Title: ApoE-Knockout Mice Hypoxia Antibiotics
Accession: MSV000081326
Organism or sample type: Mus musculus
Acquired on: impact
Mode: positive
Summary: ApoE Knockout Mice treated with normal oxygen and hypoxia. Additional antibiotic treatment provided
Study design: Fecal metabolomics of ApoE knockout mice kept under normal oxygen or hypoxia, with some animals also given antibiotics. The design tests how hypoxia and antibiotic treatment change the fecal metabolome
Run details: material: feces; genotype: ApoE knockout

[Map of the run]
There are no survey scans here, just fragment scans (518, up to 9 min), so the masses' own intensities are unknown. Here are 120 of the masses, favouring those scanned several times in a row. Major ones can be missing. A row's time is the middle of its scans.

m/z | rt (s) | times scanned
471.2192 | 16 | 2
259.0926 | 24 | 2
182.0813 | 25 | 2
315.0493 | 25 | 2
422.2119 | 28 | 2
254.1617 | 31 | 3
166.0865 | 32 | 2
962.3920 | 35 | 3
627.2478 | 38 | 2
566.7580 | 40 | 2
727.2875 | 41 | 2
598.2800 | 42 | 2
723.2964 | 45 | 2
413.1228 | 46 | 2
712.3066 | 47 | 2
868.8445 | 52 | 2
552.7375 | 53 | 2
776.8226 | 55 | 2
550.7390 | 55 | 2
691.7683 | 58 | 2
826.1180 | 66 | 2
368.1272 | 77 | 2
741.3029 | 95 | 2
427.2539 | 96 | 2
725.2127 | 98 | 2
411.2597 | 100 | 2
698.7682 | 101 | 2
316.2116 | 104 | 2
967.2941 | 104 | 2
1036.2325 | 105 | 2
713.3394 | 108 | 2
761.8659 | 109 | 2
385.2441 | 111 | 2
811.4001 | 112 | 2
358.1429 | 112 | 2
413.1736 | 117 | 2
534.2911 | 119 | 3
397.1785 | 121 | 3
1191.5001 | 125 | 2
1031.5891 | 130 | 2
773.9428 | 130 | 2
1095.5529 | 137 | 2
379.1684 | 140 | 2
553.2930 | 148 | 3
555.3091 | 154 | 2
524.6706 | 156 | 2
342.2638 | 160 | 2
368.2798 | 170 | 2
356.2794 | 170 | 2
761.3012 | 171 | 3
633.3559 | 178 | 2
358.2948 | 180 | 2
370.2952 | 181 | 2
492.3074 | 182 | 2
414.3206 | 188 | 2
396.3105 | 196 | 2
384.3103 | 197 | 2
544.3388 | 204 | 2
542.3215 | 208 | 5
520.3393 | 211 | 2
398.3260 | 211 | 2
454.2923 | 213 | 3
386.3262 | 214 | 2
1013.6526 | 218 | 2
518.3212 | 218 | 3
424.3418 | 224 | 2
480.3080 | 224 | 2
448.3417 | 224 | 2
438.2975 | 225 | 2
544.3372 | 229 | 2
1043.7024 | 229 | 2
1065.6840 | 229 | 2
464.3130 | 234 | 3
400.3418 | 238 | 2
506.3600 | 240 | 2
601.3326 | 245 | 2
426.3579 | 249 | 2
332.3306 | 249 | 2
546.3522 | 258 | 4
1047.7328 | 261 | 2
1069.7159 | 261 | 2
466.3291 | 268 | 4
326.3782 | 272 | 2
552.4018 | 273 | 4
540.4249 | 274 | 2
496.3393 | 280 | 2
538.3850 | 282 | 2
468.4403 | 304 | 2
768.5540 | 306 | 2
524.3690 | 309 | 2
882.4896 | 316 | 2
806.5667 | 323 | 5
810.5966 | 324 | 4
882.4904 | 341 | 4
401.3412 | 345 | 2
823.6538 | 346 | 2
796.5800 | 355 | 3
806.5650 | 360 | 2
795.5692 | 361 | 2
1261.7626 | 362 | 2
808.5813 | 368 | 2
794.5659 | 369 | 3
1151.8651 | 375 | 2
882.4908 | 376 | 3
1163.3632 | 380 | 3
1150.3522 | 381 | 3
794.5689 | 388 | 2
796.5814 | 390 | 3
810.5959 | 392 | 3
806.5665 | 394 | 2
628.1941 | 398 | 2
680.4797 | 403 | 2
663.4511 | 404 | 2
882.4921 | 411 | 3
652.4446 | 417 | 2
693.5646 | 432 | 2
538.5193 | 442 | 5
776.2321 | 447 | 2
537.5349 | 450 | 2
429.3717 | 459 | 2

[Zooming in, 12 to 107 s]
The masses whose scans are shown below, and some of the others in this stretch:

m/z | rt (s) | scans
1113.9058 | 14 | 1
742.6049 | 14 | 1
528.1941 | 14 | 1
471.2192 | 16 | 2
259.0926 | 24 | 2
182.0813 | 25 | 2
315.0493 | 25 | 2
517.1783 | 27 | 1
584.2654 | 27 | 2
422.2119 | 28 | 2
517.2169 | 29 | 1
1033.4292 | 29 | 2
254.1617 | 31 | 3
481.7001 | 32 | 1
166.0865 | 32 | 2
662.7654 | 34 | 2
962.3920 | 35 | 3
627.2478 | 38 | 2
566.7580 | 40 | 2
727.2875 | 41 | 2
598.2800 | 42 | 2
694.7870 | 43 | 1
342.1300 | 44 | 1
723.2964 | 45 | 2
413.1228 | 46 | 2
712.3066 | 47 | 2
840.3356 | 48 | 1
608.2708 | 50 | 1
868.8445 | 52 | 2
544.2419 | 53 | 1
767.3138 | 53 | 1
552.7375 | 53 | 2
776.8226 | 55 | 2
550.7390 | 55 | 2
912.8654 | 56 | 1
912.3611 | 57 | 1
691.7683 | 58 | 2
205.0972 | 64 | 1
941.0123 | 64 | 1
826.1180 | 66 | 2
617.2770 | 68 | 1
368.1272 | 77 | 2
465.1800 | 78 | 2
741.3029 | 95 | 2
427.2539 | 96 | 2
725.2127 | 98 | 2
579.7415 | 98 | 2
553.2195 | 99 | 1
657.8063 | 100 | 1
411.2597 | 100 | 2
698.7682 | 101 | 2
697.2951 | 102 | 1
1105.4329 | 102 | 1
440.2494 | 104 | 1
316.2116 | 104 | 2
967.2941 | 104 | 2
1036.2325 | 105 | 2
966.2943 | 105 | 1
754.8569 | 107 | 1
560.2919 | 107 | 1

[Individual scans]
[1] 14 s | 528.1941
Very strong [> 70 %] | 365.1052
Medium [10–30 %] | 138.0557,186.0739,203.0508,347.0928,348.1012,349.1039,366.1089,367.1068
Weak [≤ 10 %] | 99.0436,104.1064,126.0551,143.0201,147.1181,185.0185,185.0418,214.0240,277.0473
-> Fragments with one fitting formula: 138.0557 C7H8NO2+, 104.1064 C5H14NO+. No confident formula. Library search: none.

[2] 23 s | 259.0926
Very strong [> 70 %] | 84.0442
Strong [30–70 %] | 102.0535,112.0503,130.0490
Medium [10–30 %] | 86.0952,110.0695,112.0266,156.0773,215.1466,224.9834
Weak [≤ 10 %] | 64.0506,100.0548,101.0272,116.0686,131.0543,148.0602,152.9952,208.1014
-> Tentative composition C10H15N2O6+. (p = 0.80). Likely class: Carboxylic acids and derivatives.
Peaks:
- m/z 84.0442 C4H6NO+
- m/z 86.0952 C5H12N+
- m/z 112.0266 C4H4N2O2+•
- m/z 130.0490 C5H8NO3+
- m/z 148.0602 C5H10NO4+

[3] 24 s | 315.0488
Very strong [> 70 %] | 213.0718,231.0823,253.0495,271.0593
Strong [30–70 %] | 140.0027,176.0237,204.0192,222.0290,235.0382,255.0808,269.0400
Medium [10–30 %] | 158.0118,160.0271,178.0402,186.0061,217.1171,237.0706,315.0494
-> Tentative composition C16H11O7+. A better scan would help confirm this. Much of the strong signal is not assigned to this ion.

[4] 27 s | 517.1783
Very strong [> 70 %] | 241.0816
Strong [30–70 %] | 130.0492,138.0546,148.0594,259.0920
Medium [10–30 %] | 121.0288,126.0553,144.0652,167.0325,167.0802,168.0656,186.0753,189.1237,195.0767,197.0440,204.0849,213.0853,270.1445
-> Tentative composition C20H29N4O12+. (p = 0.55).
Peaks:
- m/z 121.0288 C7H5O2+
- m/z 126.0553 C6H8NO2+
- m/z 130.0492 C5H8NO3+
- m/z 138.0546 C7H8NO2+
- m/z 144.0652 C6H10NO3+
- m/z 148.0594 C5H10NO4+
- m/z 167.0802 C8H11N2O2+
- m/z 168.0656 C8H10NO3+
- m/z 186.0753 C8H12NO4+
- m/z 189.1237 C8H17N2O3+
- m/z 195.0767 C9H11N2O3+
- m/z 197.0440 C9H9O5+
- m/z 213.0853 C9H13N2O4+
- m/z 241.0816 C10H13N2O5+
- m/z 259.0920 C10H15N2O6+
- m/z 270.1445 C12H20N3O4+

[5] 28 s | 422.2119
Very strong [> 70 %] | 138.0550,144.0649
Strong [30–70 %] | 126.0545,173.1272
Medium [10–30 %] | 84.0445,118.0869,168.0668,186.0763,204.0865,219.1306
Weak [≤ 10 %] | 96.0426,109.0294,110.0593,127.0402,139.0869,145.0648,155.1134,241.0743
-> Ion C17H32N3O9+, likely [M+H]+ of C17H31N3O9; structure open. A better scan would help confirm this. (p = 0.85).
Candidates for C17H31N3O9 [M+H]+, with the chance of each:
- CC(=O)NC1C(OC(C)C(N)C(=O)NC(C(=O)O)C(C)C)OC(CO)C(O)C1O (in silico) (0.14)
- not listed (0.86)
Peaks:
- m/z 84.0445 C4H6NO+
- m/z 109.0294 C6H5O2+
- m/z 110.0593 C6H8NO+
- m/z 118.0869 C5H12NO2+
- m/z 126.0545 C6H8NO2+
- m/z 138.0550 C7H8NO2+
- m/z 139.0869 C7H11N2O+
- m/z 144.0649 C6H10NO3+
- m/z 145.0648 C10H9O+
- m/z 168.0668 C11H8N2+•
- m/z 173.1272 C8H17N2O2+
- m/z 186.0763 C8H12NO4+
- m/z 204.0865 C8H14NO5+

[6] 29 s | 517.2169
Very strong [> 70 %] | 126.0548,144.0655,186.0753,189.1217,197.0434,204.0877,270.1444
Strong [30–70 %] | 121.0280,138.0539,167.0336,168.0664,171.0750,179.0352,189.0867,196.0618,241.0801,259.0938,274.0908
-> Fragments with one fitting formula: 144.0655 C6H10NO3+. Tentative formulas, best first: C26H33N2O9+ 0.10. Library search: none.

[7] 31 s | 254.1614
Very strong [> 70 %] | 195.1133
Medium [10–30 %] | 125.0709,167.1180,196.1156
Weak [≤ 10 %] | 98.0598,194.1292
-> Tentatively Verpacamide A, NC(N)=NCCCC1NC(=O)C2CCCN2C1=O or a related isomer (C11H19N5O2, [M+H]+). (p = 0.68). Likely class: Carboxylic acids and derivatives.
Peaks:
- m/z 98.0598 C5H8NO+
- m/z 125.0709 C6H9N2O+
- m/z 167.1180 C9H15N2O+ (C2H5N3O lost)
- m/z 194.1292 C10H16N3O+ (CH4N2O lost)
- m/z 195.1133 C10H15N2O2+ (CH5N3 lost)

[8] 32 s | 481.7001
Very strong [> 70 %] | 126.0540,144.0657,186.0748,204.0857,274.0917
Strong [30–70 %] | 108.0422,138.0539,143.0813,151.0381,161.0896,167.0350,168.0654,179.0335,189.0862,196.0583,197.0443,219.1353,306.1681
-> Fragments with one fitting formula: 144.0657 C6H10NO3+. No confident formula. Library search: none.

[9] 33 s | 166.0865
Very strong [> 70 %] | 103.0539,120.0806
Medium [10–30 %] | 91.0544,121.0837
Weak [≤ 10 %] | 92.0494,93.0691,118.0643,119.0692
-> [M+H]+ of C9H11NO2; best candidate, uncertain: Phenylalanine, NC(Cc1ccccc1)C(=O)O. (p = 0.66).
Candidates for C9H11NO2 [M+H]+, with the chance of each:
- Phenylalanine, NC(Cc1ccccc1)C(=O)O (0.66)
- not listed (0.34)
Peaks:
- m/z 91.0544 C7H7+ (C2H5NO2 lost)
- m/z 92.0494 C6H6N+ (C3H6O2 lost)
- m/z 93.0691 C7H9+ (C2H3NO2 lost)
- m/z 103.0539 C8H7+ (CH5NO2 lost)
- m/z 118.0643 C8H8N+ (CH4O2 lost)
- m/z 120.0806 C8H10N+ (CH2O2 lost)

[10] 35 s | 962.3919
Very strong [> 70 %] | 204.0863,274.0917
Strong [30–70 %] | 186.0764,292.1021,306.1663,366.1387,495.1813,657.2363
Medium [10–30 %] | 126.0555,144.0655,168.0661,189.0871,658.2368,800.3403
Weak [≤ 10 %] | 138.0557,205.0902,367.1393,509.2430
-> Losses from the precursor: C6H10O5 to 800.3403. Fragments with one fitting formula: 144.0655 C6H10NO3+, 138.0557 C7H8NO2+, 126.0555 C6H8NO2+. No confident formula. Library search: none.

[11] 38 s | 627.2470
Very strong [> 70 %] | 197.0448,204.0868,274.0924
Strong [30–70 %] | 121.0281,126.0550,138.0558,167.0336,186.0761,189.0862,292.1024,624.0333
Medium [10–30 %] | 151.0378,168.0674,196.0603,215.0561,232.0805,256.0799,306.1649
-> Fragments with one fitting formula: 138.0558 C7H8NO2+. No confident formula. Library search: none.

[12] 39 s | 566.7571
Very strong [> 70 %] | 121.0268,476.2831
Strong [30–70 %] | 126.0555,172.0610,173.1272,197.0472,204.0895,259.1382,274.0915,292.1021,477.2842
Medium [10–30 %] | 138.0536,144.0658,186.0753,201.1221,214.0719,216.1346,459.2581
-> Fragments with one fitting formula: 144.0658 C6H10NO3+, 126.0555 C6H8NO2+. No confident formula. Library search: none.

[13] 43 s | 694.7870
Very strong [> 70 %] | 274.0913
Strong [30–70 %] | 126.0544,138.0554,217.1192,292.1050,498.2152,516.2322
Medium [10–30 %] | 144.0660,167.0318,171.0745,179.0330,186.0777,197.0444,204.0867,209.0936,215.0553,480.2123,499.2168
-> Fragments with one fitting formula: 144.0660 C6H10NO3+, 138.0554 C7H8NO2+. No confident formula. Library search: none.

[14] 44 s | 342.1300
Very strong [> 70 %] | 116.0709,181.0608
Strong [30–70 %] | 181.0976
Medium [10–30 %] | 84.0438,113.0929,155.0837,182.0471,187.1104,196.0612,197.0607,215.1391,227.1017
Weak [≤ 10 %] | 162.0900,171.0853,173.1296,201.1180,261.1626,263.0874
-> Tentative composition C14H20N3O7+. A better scan would help confirm this. (p = 0.73).
Peaks:
- m/z 84.0438 C4H6NO+
- m/z 116.0709 C5H10NO2+
- m/z 162.0900 C10H12NO+
- m/z 181.0608 C8H9N2O3+
- m/z 181.0976 C9H13N2O2+
- m/z 182.0471 C11H6N2O+•
- m/z 196.0612 C9H10NO4+
- m/z 197.0607 C13H9O2+
- m/z 227.1017 C10H15N2O4+
- m/z 263.0874 C9H15N2O7+ (C5H5N lost)

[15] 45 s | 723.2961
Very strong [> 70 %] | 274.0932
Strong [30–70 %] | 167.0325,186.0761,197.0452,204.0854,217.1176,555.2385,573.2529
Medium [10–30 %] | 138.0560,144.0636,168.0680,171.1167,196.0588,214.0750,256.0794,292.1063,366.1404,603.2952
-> Fragments with one fitting formula: 171.1167 C13H15+. No confident formula. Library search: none.

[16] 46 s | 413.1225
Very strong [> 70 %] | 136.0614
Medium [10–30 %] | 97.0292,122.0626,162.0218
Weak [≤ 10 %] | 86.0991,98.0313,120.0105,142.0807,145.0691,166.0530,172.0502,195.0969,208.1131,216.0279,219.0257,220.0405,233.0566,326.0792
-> Ion C15H21N6O6S+, likely [M+H]+ of C15H20N6O6S; structure open. (p = 0.83). Likely class: 5'-deoxyribonucleosides. A better scan would help confirm this.
Candidates for C15H20N6O6S [M+H]+, with the chance of each:
- CC(=O)NC(CSCC1OC(n2cnc3c(N)ncnc32)C(O)C1O)C(=O)O (in silico) (0.16)
- not listed (0.84)
Peaks:
- m/z 97.0292 C5H5O2+
- m/z 120.0105 C3H6NO2S+
- m/z 122.0626 C4H12NOS+
- m/z 145.0691 C7H13OS+
- m/z 162.0218 C5H8NO3S+
- m/z 166.0530 C5H12NO3S+
- m/z 195.0969 C6H15N2O5+
- m/z 326.0792 C13H16N3O5S+ (C2H5N3O lost)

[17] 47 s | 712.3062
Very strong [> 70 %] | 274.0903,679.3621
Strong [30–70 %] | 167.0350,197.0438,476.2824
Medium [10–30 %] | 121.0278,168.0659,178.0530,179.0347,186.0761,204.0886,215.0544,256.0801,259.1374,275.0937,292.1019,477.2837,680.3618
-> Fragments with one fitting formula: 168.0659 C8H10NO3+. No confident formula. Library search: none.

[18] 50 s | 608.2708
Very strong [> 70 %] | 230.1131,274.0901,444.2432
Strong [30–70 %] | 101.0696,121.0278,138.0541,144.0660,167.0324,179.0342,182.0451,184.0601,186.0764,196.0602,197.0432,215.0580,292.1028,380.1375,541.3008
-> Fragments with one fitting formula: 144.0660 C6H10NO3+, 101.0696 C4H9N2O+. No confident formula. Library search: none.

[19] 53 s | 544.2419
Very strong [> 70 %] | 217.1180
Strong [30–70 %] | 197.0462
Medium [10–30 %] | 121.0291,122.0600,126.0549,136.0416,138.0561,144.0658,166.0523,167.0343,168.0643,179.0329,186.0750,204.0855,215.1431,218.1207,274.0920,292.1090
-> Fragments with one fitting formula: 144.0658 C6H10NO3+. No confident formula. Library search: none.

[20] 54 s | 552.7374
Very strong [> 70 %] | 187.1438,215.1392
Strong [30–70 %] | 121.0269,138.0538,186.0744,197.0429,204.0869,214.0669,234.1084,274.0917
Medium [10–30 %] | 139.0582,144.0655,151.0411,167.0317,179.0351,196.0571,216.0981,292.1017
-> Fragments with one fitting formula: 144.0655 C6H10NO3+. No confident formula. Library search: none.

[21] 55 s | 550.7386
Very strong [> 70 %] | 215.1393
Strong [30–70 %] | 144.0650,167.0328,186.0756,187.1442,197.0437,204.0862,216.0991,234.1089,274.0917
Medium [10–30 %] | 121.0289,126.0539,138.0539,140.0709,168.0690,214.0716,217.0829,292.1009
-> Fragments with one fitting formula: 144.0650 C6H10NO3+. No confident formula. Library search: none.

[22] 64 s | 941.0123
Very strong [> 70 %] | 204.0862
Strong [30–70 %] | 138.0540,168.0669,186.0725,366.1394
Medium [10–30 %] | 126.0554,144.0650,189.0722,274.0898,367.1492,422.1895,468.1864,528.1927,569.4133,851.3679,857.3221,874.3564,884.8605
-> Fragments with one fitting formula: 144.0650 C6H10NO3+, 126.0554 C6H8NO2+. No confident formula. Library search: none.

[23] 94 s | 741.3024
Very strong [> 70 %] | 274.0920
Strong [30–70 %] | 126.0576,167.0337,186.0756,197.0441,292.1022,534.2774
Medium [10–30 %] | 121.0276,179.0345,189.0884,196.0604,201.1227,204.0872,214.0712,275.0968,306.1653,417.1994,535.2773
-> Losses from the precursor: C12H20O10 to 417.1994. No confident formula. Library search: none.

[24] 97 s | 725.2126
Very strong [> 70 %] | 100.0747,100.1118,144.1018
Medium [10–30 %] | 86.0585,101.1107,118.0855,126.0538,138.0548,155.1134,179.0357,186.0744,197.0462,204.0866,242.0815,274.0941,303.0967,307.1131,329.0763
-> Fragments with one fitting formula: 118.0855 C5H12NO2+, 100.1118 C6H14N+. No confident formula. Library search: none.

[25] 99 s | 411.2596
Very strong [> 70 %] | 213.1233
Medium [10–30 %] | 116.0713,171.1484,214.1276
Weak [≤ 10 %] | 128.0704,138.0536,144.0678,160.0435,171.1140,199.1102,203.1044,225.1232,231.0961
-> Tentatively CC(C)C(N)C(=O)NC(C(=O)N1CCCC1C(=O)N1CCCC1C(=O)O)C(C)C or a related isomer (C20H34N4O5, [M+H]+). (p = 0.70). Likely class: Polypeptides.
Peaks:
- m/z 116.0713 C5H10NO2+
- m/z 128.0704 C6H10NO2+
- m/z 171.1484 C9H19N2O+
- m/z 213.1233 C10H17N2O3+
- m/z 225.1232 C11H17N2O3+
- m/z 231.0961 C9H15N2O5+

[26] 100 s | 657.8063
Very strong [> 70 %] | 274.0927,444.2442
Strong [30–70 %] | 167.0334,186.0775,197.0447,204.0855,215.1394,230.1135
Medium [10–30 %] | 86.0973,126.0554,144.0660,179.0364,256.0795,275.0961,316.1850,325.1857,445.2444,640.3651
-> Fragments with one fitting formula: 144.0660 C6H10NO3+, 126.0554 C6H8NO2+, 86.0973 C5H12N+. No confident formula. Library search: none.

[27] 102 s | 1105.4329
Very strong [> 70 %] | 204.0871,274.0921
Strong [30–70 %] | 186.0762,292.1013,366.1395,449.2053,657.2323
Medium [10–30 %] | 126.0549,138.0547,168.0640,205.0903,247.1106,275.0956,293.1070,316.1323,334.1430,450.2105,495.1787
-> No confident formula. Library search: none.

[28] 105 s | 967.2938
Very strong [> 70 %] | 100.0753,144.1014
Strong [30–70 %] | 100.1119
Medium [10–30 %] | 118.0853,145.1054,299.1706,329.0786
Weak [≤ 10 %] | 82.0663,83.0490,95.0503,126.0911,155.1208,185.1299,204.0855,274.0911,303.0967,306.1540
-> Fragments with one fitting formula: 118.0853 C5H12NO2+, 100.1119 C6H14N+. No confident formula. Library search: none.

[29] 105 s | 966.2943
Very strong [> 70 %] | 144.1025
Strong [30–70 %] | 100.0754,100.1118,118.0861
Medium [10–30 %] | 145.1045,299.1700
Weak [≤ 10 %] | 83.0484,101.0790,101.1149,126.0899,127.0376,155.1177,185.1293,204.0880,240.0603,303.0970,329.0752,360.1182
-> Fragments with one fitting formula: 144.1025 C7H14NO2+, 118.0861 C5H12NO2+, 100.1118 C6H14N+. No confident formula. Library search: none.

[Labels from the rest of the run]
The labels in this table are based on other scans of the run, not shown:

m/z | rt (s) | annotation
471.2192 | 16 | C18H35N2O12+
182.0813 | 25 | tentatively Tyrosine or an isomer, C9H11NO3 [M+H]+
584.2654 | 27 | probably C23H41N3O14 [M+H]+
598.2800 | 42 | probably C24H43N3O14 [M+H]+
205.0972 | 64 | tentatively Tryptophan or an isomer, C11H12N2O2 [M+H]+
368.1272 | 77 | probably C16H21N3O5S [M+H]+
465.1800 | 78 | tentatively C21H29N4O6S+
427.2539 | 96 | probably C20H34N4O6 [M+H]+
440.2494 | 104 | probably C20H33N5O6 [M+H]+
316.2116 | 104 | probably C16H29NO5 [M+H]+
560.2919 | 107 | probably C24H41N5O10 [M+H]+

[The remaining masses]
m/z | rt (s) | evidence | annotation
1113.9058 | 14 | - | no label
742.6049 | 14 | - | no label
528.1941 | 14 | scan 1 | no label
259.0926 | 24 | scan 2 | tentatively C10H15N2O6+
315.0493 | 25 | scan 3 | tentatively C16H11O7+ (the spectrum may be mixed)
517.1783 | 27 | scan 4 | tentatively C20H29N4O12+
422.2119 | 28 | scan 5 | probably C17H31N3O9 [M+H]+
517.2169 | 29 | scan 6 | no label
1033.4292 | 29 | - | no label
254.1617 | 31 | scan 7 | tentatively Verpacamide A or an isomer, C11H19N5O2 [M+H]+
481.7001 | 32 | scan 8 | no label
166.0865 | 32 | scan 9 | tentatively Phenylalanine, C9H11NO2 [M+H]+
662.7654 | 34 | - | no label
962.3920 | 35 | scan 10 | no label
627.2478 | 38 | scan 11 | no label
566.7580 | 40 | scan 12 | no label
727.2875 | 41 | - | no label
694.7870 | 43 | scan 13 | no label
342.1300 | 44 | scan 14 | tentatively C14H20N3O7+
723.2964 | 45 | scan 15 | no label
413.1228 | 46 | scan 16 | probably C15H20N6O6S [M+H]+
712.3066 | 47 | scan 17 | no label
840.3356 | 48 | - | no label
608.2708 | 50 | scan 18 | no label
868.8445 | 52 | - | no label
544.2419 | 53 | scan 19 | no label
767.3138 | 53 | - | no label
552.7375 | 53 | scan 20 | no label
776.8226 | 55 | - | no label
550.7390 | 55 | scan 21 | no label
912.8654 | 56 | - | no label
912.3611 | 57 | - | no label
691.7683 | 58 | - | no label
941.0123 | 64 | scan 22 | no label
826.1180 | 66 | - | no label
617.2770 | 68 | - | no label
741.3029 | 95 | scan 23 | no label
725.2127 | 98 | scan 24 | no label
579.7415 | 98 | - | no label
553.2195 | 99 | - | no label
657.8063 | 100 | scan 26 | no label
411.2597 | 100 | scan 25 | tentatively CC(C)C(N)C(=O)NC(C(=O)N1CCCC1C(=O)N1CCCC1C(=O)O)C(C)C or an isomer, C20H34N4O5 [M+H]+
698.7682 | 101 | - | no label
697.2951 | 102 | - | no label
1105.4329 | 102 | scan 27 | no label
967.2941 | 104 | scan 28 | no label
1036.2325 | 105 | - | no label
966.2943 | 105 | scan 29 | no label
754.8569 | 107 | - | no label